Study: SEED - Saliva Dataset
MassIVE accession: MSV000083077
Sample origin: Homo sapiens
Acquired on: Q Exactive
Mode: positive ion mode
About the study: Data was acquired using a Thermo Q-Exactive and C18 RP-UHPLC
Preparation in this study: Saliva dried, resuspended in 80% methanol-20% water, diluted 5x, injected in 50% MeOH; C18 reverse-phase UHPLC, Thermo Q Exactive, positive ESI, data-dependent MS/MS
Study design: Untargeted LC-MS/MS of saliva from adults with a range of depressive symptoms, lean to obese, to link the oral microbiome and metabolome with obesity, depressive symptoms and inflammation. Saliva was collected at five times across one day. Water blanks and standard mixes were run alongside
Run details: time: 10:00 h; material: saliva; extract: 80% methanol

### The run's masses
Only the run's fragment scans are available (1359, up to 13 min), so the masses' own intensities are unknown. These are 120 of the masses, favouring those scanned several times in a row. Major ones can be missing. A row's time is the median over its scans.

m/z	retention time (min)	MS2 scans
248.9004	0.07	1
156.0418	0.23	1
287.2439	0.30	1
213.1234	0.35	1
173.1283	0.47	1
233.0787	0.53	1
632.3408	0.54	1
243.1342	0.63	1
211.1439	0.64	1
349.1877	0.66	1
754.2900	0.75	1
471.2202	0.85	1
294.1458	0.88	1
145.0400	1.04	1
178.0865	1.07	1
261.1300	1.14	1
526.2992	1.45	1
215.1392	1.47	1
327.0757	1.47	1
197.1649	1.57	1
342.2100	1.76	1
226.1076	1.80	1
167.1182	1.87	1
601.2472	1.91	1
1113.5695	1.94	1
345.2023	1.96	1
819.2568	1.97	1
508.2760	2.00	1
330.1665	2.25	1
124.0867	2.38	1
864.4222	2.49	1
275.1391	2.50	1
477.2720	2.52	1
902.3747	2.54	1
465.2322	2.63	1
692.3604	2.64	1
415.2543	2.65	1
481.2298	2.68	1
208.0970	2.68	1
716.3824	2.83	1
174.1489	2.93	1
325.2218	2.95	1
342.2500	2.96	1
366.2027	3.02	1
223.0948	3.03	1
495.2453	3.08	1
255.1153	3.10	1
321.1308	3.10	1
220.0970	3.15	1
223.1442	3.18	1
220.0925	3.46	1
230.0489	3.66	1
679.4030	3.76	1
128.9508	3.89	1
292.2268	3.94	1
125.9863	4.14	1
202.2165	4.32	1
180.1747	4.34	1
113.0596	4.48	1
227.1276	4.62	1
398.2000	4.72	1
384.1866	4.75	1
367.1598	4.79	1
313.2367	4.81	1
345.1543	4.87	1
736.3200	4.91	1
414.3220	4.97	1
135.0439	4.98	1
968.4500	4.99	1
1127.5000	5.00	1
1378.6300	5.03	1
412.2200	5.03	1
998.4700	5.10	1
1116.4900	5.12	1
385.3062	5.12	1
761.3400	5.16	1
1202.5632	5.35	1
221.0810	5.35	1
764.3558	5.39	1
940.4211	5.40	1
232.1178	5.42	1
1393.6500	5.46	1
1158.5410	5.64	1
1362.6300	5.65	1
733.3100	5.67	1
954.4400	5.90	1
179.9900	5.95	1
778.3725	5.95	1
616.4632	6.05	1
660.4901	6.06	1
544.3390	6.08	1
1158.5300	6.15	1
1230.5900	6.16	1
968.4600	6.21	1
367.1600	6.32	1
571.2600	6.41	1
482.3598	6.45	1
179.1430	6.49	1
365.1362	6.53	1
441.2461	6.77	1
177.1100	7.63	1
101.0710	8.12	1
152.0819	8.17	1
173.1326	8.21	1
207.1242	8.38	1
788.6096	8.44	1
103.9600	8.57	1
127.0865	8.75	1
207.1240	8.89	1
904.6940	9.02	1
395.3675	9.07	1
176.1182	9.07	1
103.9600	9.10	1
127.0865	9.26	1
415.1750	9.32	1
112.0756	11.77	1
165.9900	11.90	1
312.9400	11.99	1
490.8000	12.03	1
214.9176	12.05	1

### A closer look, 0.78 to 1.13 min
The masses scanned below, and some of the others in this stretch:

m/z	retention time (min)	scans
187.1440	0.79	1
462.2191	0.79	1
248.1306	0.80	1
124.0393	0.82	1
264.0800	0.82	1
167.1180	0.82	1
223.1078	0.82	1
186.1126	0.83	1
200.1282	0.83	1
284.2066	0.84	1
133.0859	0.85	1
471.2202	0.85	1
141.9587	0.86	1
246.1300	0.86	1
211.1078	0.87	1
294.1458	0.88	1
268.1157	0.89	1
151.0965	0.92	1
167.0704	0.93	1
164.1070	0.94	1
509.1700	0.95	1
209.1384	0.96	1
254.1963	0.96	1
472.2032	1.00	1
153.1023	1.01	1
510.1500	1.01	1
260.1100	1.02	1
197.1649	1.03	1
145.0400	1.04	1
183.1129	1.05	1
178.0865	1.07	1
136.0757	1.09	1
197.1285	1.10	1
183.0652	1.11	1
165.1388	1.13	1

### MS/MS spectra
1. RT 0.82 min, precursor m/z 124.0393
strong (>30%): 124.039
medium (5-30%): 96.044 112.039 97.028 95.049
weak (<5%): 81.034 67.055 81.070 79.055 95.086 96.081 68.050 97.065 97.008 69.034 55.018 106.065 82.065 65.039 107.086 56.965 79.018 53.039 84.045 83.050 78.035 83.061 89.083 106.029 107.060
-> Ion formula C6H6NO2+; adduct and structure open.
Peaks: 124.039 C6H6NO2+ precursor | 97.028 C5H5O2+ loss of HCN | 96.044 C5H6NO+ loss of CO | 81.034 C5H5O+ loss of HNCO | 69.034 C4H5O+ loss of C2HNO | 68.050 C4H6N+ loss of C2O2 | 55.018 C3H3O+ loss of C3H3NO

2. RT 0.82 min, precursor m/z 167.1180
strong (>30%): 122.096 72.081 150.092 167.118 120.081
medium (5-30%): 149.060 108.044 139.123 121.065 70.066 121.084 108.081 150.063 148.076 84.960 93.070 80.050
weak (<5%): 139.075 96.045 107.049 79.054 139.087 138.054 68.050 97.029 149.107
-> Ion formula C9H15N2O+; adduct and structure open.
Peaks: 167.118 C9H15N2O+ precursor | 150.092 C9H12NO+ loss of NH3 | 139.123 C8H15N2+ loss of CO | 122.096 C8H12N+ loss of CH3NO | 121.065 C8H9O+ loss of CH6N2 | 120.081 C8H10N+ loss of CH5NO | 108.081 C7H10N+ loss of C2H5NO | 108.044 C6H6NO+ loss of C3H9N | 107.049 C7H7O+ loss of C2H8N2 | 96.045 C5H6NO+ loss of C4H9N | 93.070 C7H9+ loss of C2H6N2O | 80.050 C5H6N+ loss of C4H9NO | 72.081 C4H10N+ loss of C5H5NO | 70.066 C4H8N+ loss of C5H7NO
Candidates for C9H14N2O [M+H]+, with the chance of each: 0.12 NCCCCn1cccc1C=O (in silico) | 0.04 NCCCCc1ccc(C=O)[nH]1 (in silico) | 0.84 not listed

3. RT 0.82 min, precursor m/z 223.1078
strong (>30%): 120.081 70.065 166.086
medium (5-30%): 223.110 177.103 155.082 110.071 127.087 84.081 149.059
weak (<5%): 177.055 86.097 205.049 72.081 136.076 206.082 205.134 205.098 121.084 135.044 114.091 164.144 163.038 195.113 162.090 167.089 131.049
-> Tentative: Glycyl-L-phenylalanine (C11H14N2O3, [M+H]+), NCC(=O)NC(Cc1ccccc1)C(=O)O, or a close isomer. Compound class: Organic acids and derivatives / Carboxylic acids and derivatives.
Peaks: 223.110 C11H15N2O3+ precursor | 206.082 C11H12NO3+ loss of NH3 | 205.098 C11H13N2O2+ loss of H2O | 177.103 C10H13N2O+ loss of CH2O2 | 166.086 C9H12NO2+ loss of C2H3NO | 149.059 C9H9O2+ loss of C2H6N2O | 135.044 C8H7O2+ loss of C3H8N2O | 131.049 C9H7O+ loss of C2H8N2O2 | 120.081 C8H10N+ | 86.097 C5H12N+ | 84.081 C5H10N+ | 72.081 C4H10N+ | 70.065 C4H8N+

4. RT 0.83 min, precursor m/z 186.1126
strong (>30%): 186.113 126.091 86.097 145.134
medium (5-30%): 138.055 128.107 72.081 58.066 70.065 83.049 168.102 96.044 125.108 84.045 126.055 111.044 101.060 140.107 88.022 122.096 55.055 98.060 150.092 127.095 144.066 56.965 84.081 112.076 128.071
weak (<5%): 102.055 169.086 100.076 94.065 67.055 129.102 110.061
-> Ion formula C9H16NO3+; adduct and structure open.
Peaks: 186.113 C9H16NO3+ precursor | 169.086 C9H13O3+ loss of NH3 | 168.102 C9H14NO2+ loss of H2O | 150.092 C9H12NO+ loss of 2 H2O | 144.066 C6H10NO3+ loss of C3H6 | 140.107 C8H14NO+ loss of CH2O2 | 138.055 C7H8NO2+ | 128.107 C7H14NO+ loss of C2H2O2 | 128.071 C6H10NO2+ loss of C3H6O | 126.091 C7H12NO+ loss of C2H4O2 | 126.055 C6H8NO2+ loss of C3H8O | 122.096 C8H12N+ loss of CH2O2 + H2O | 112.076 C6H10NO+ loss of C3H6O2 | 111.044 C6H7O2+ loss of C3H9NO | 110.061 C6H8NO+ loss of C3H8O2 | 102.055 C4H8NO2+ loss of C5H8O | 101.060 C5H9O2+ loss of C4H7NO | 100.076 C5H10NO+ loss of C4H6O2 | 98.060 C5H8NO+ loss of C4H8O2 | 96.044 C5H6NO+ loss of C4H10O2 | 94.065 C6H8N+ loss of C3H8O3 | 86.097 C5H12N+ | 84.081 C5H10N+ | 84.045 C4H6NO+ | 83.049 C5H7O+ | 72.081 C4H10N+ | 70.065 C4H8N+ | 67.055 C5H7+ | 58.066 C3H8N+ | 55.055 C4H7+

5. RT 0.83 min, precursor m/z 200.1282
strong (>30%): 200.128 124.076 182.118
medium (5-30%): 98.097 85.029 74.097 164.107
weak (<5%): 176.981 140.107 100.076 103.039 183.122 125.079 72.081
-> Ion formula C10H18NO3+; adduct and structure open.
Peaks: 200.128 C10H18NO3+ precursor | 182.118 C10H16NO2+ loss of H2O | 164.107 C10H14NO+ loss of 2 H2O | 140.107 C8H14NO+ loss of C2H4O2 | 124.076 C7H10NO+ loss of C3H8O2 | 103.039 C4H7O3+ loss of C6H11N | 100.076 C5H10NO+ | 98.097 C6H12N+ | 85.029 C4H5O2+ | 74.097 C4H12N+

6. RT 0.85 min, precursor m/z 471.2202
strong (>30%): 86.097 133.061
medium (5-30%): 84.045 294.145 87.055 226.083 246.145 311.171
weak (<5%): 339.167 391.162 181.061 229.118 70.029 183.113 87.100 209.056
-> Ion C19H31N6O8+, likely [M+H]+ of C19H30N6O8; structure open. Likely class: Polypeptides.
Peaks: 391.162 C18H23N4O6+ | 339.167 C15H23N4O5+ | 294.145 C14H20N3O4+ | 246.145 C10H20N3O4+ | 226.083 C9H12N3O4+ | 133.061 C4H9N2O3+ | 87.055 C3H7N2O+ | 86.097 C5H12N+ | 84.045 C4H6NO+
Candidates for C19H30N6O8 [M+H]+, with the chance of each: 0.20 CC(C)CC(NC(=O)C(CC(N)=O)NC(=O)C1CCC(=O)N1)C(=O)NC(CC(N)=O)C(=O)O (in silico) | 0.80 not listed

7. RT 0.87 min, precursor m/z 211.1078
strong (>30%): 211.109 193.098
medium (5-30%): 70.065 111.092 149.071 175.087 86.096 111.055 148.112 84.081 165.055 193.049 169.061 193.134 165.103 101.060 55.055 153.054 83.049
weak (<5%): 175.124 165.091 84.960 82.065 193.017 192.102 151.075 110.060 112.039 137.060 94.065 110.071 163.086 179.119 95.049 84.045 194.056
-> Ion C10H15N2O3+, likely [M+H]+ of C10H14N2O3; structure open.
Peaks: 211.109 C10H15N2O3+ precursor | 193.098 C10H13N2O2+ loss of H2O | 175.087 C10H11N2O+ loss of 2 H2O | 169.061 C7H9N2O3+ loss of C3H6 | 165.103 C9H13N2O+ loss of CH2O2 | 165.055 C9H9O3+ loss of CH6N2 | 163.086 C9H11N2O+ loss of CH4O2 | 153.054 C8H9O3+ loss of C2H6N2 | 149.071 C8H9N2O+ loss of C2H6O2 | 137.060 C8H9O2+ loss of C2H6N2O | 112.039 C5H6NO2+ loss of C5H9NO | 111.092 C6H11N2+ | 111.055 C5H7N2O+ | 110.060 C6H8NO+ | 101.060 C5H9O2+ | 95.049 C6H7O+ | 94.065 C6H8N+ | 86.096 C5H12N+ | 84.081 C5H10N+ | 84.045 C4H6NO+ | 83.049 C5H7O+ | 82.065 C5H8N+ | 70.065 C4H8N+ | 55.055 C4H7+

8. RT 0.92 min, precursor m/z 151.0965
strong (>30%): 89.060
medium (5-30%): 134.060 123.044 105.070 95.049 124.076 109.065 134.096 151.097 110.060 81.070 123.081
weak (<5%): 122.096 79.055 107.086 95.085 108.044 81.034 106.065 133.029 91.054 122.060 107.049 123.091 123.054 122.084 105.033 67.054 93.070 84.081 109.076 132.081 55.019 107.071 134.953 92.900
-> Ion formula C6H15O4+; adduct and structure open. Possibly formed in the source.
Peaks: 151.097 C6H15O4+ precursor | 89.060 C4H9O2+ loss of C2H6O2 | 81.034 C5H5O+ | 79.055 C6H7+

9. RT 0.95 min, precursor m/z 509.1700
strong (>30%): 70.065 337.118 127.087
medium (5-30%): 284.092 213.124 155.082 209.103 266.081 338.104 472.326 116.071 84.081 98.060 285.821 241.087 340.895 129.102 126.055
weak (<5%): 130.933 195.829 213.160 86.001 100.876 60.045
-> Low-mass fragments fit 155.082 C7H11N2O2+, 129.102 C6H13N2O+, 127.087 C6H11N2O+, 126.055 C6H8NO2+, 116.071 C5H10NO2+, 84.081 C5H10N+, 70.065 C4H8N+. Tentative formulas, best first: C30H25N2O6+ 0.16. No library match.

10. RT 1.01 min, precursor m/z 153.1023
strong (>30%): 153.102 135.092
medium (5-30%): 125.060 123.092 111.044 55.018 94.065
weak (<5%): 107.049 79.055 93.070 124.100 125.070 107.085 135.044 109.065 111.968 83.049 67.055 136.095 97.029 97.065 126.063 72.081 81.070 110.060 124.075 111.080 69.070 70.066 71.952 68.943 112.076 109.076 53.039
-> Ion formula C8H13N2O+; adduct and structure open.
Peaks: 153.102 C8H13N2O+ precursor | 135.092 C8H11N2+ loss of H2O | 125.070 C6H9N2O+ loss of C2H4 | 123.092 C7H11N2+ loss of CH2O | 109.065 C7H9O+ loss of CH4N2 | 107.049 C7H7O+ loss of CH6N2 | 94.065 C6H8N+ loss of C2H5NO | 93.070 C7H9+ loss of CH4N2O | 83.049 C5H7O+ loss of C3H6N2 | 79.055 C6H7+ loss of C2H6N2O | 67.055 C5H7+ loss of C3H6N2O | 55.018 C3H3O+ loss of C5H10N2
Candidates for C8H12N2O [M+H]+, with the chance of each: 0.12 2-(3,6-dimethylpyrazin-2-yl)ethanol, Cc1cnc(C)c(CCO)n1 | 0.04 Cc1cnc(CCO)c(C)n1 (in silico) | 0.84 not listed

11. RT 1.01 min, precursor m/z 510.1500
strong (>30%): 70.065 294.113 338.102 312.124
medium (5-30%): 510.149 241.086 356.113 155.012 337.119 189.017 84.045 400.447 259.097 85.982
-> Low-mass fragments fit 84.045 C4H6NO+, 70.065 C4H8N+. No formula scored well. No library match.

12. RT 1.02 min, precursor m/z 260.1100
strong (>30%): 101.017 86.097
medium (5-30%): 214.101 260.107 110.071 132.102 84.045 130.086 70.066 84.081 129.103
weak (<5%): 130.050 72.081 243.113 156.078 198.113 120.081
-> Tentative composition C15H18NOS+. The call may need more than this one scan.

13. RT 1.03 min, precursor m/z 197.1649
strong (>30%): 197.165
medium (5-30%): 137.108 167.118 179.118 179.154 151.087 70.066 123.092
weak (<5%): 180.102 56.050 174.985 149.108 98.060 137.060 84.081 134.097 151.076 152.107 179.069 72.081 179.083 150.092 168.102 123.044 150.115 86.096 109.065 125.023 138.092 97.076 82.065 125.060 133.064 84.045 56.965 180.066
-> Tentative composition C11H21N2O+.
Peaks: 197.165 C11H21N2O+ precursor | 179.154 C11H19N2+ loss of H2O | 167.118 C9H15N2O+ loss of C2H6 | 152.107 C9H14NO+ loss of C2H7N | 149.108 C9H13N2+ | 138.092 C8H12NO+ loss of C3H9N | 137.108 C8H13N2+ loss of C3H8O | 134.097 C9H12N+ | 123.092 C7H11N2+ loss of C4H10O | 109.065 C7H9O+ loss of C4H12N2 | 98.060 C5H8NO+ loss of C6H13N | 97.076 C5H9N2+ | 86.096 C5H12N+ | 84.081 C5H10N+ | 84.045 C4H6NO+ | 82.065 C5H8N+ | 72.081 C4H10N+ | 70.066 C4H8N+ | 56.050 C3H6N+

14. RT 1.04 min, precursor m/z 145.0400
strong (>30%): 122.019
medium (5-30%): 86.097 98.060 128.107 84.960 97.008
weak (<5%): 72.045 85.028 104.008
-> No formula scored well. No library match.

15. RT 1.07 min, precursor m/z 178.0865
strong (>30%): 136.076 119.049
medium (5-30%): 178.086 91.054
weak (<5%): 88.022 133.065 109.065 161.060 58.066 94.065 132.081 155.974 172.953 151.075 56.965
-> Ion C10H12NO2+, likely [M+H]+ of C10H11NO2; structure open.
Peaks: 178.086 C10H12NO2+ precursor | 136.076 C8H10NO+ loss of C2H2O | 119.049 C8H7O+ loss of C2H5NO | 91.054 C7H7+ loss of C3H5NO2

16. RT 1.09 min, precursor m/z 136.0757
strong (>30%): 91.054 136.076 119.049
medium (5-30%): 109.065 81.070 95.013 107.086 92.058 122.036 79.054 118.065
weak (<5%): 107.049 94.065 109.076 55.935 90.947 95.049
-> Ion formula C8H10NO+; adduct and structure open.
Peaks: 136.076 C8H10NO+ precursor | 119.049 C8H7O+ loss of NH3 | 118.065 C8H8N+ loss of H2O | 109.065 C7H9O+ loss of HCN | 91.054 C7H7+ loss of CH3NO | 81.070 C6H9+ loss of C2HNO | 79.054 C6H7+ loss of C2H3NO

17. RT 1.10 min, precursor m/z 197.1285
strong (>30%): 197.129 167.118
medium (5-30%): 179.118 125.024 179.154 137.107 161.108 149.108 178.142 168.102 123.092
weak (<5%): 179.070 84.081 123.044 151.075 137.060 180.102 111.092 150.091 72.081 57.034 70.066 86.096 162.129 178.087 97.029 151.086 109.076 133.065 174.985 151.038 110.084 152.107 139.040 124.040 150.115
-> Ion formula C10H17N2O2+; adduct and structure open.
Peaks: 197.129 C10H17N2O2+ precursor | 180.102 C10H14NO2+ loss of NH3 | 179.118 C10H15N2O+ loss of H2O | 168.102 C9H14NO2+ loss of CH3N | 167.118 C9H15N2O+ loss of CH2O | 161.108 C10H13N2+ loss of 2 H2O | 151.075 C9H11O2+ loss of CH6N2 | 150.091 C9H12NO+ loss of CH5NO | 149.108 C9H13N2+ loss of CH4O2 | 137.107 C8H13N2+ loss of C2H4O2 | 137.060 C8H9O2+ loss of C2H8N2 | 123.092 C7H11N2+ loss of C3H6O2 | 123.044 C7H7O2+ loss of C3H10N2 | 111.092 C6H11N2+ loss of C4H6O2 | 84.081 C5H10N+ | 72.081 C4H10N+ | 70.066 C4H8N+ | 57.034 C3H5O+

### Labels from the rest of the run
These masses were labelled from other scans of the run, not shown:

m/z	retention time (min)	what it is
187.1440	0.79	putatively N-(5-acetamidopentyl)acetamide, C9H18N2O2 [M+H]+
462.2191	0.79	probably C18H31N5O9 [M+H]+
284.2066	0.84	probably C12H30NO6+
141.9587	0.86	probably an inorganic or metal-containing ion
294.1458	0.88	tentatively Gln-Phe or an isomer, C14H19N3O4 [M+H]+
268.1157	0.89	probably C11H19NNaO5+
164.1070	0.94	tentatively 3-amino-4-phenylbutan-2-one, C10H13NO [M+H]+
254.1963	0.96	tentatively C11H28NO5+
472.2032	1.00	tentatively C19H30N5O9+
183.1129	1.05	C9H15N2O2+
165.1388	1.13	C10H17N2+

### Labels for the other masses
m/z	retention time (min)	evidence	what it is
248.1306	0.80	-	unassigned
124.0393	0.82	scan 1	C6H6NO2+
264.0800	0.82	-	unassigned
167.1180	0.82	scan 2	C9H15N2O+
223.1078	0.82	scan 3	tentatively Glycyl-L-phenylalanine or an isomer, C11H14N2O3 [M+H]+
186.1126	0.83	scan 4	C9H16NO3+
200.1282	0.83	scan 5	C10H18NO3+
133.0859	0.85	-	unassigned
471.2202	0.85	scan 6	probably C19H30N6O8 [M+H]+
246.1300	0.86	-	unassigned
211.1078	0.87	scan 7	probably C10H14N2O3 [M+H]+
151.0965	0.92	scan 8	C6H15O4+
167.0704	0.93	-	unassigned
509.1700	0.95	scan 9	unassigned
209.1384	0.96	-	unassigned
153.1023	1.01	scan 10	C8H13N2O+
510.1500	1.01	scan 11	unassigned
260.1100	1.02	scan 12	tentatively C15H18NOS+
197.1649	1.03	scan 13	tentatively C11H21N2O+
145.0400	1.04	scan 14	unassigned
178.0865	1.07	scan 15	probably C10H11NO2 [M+H]+
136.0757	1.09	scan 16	C8H10NO+
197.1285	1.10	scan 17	C10H17N2O2+
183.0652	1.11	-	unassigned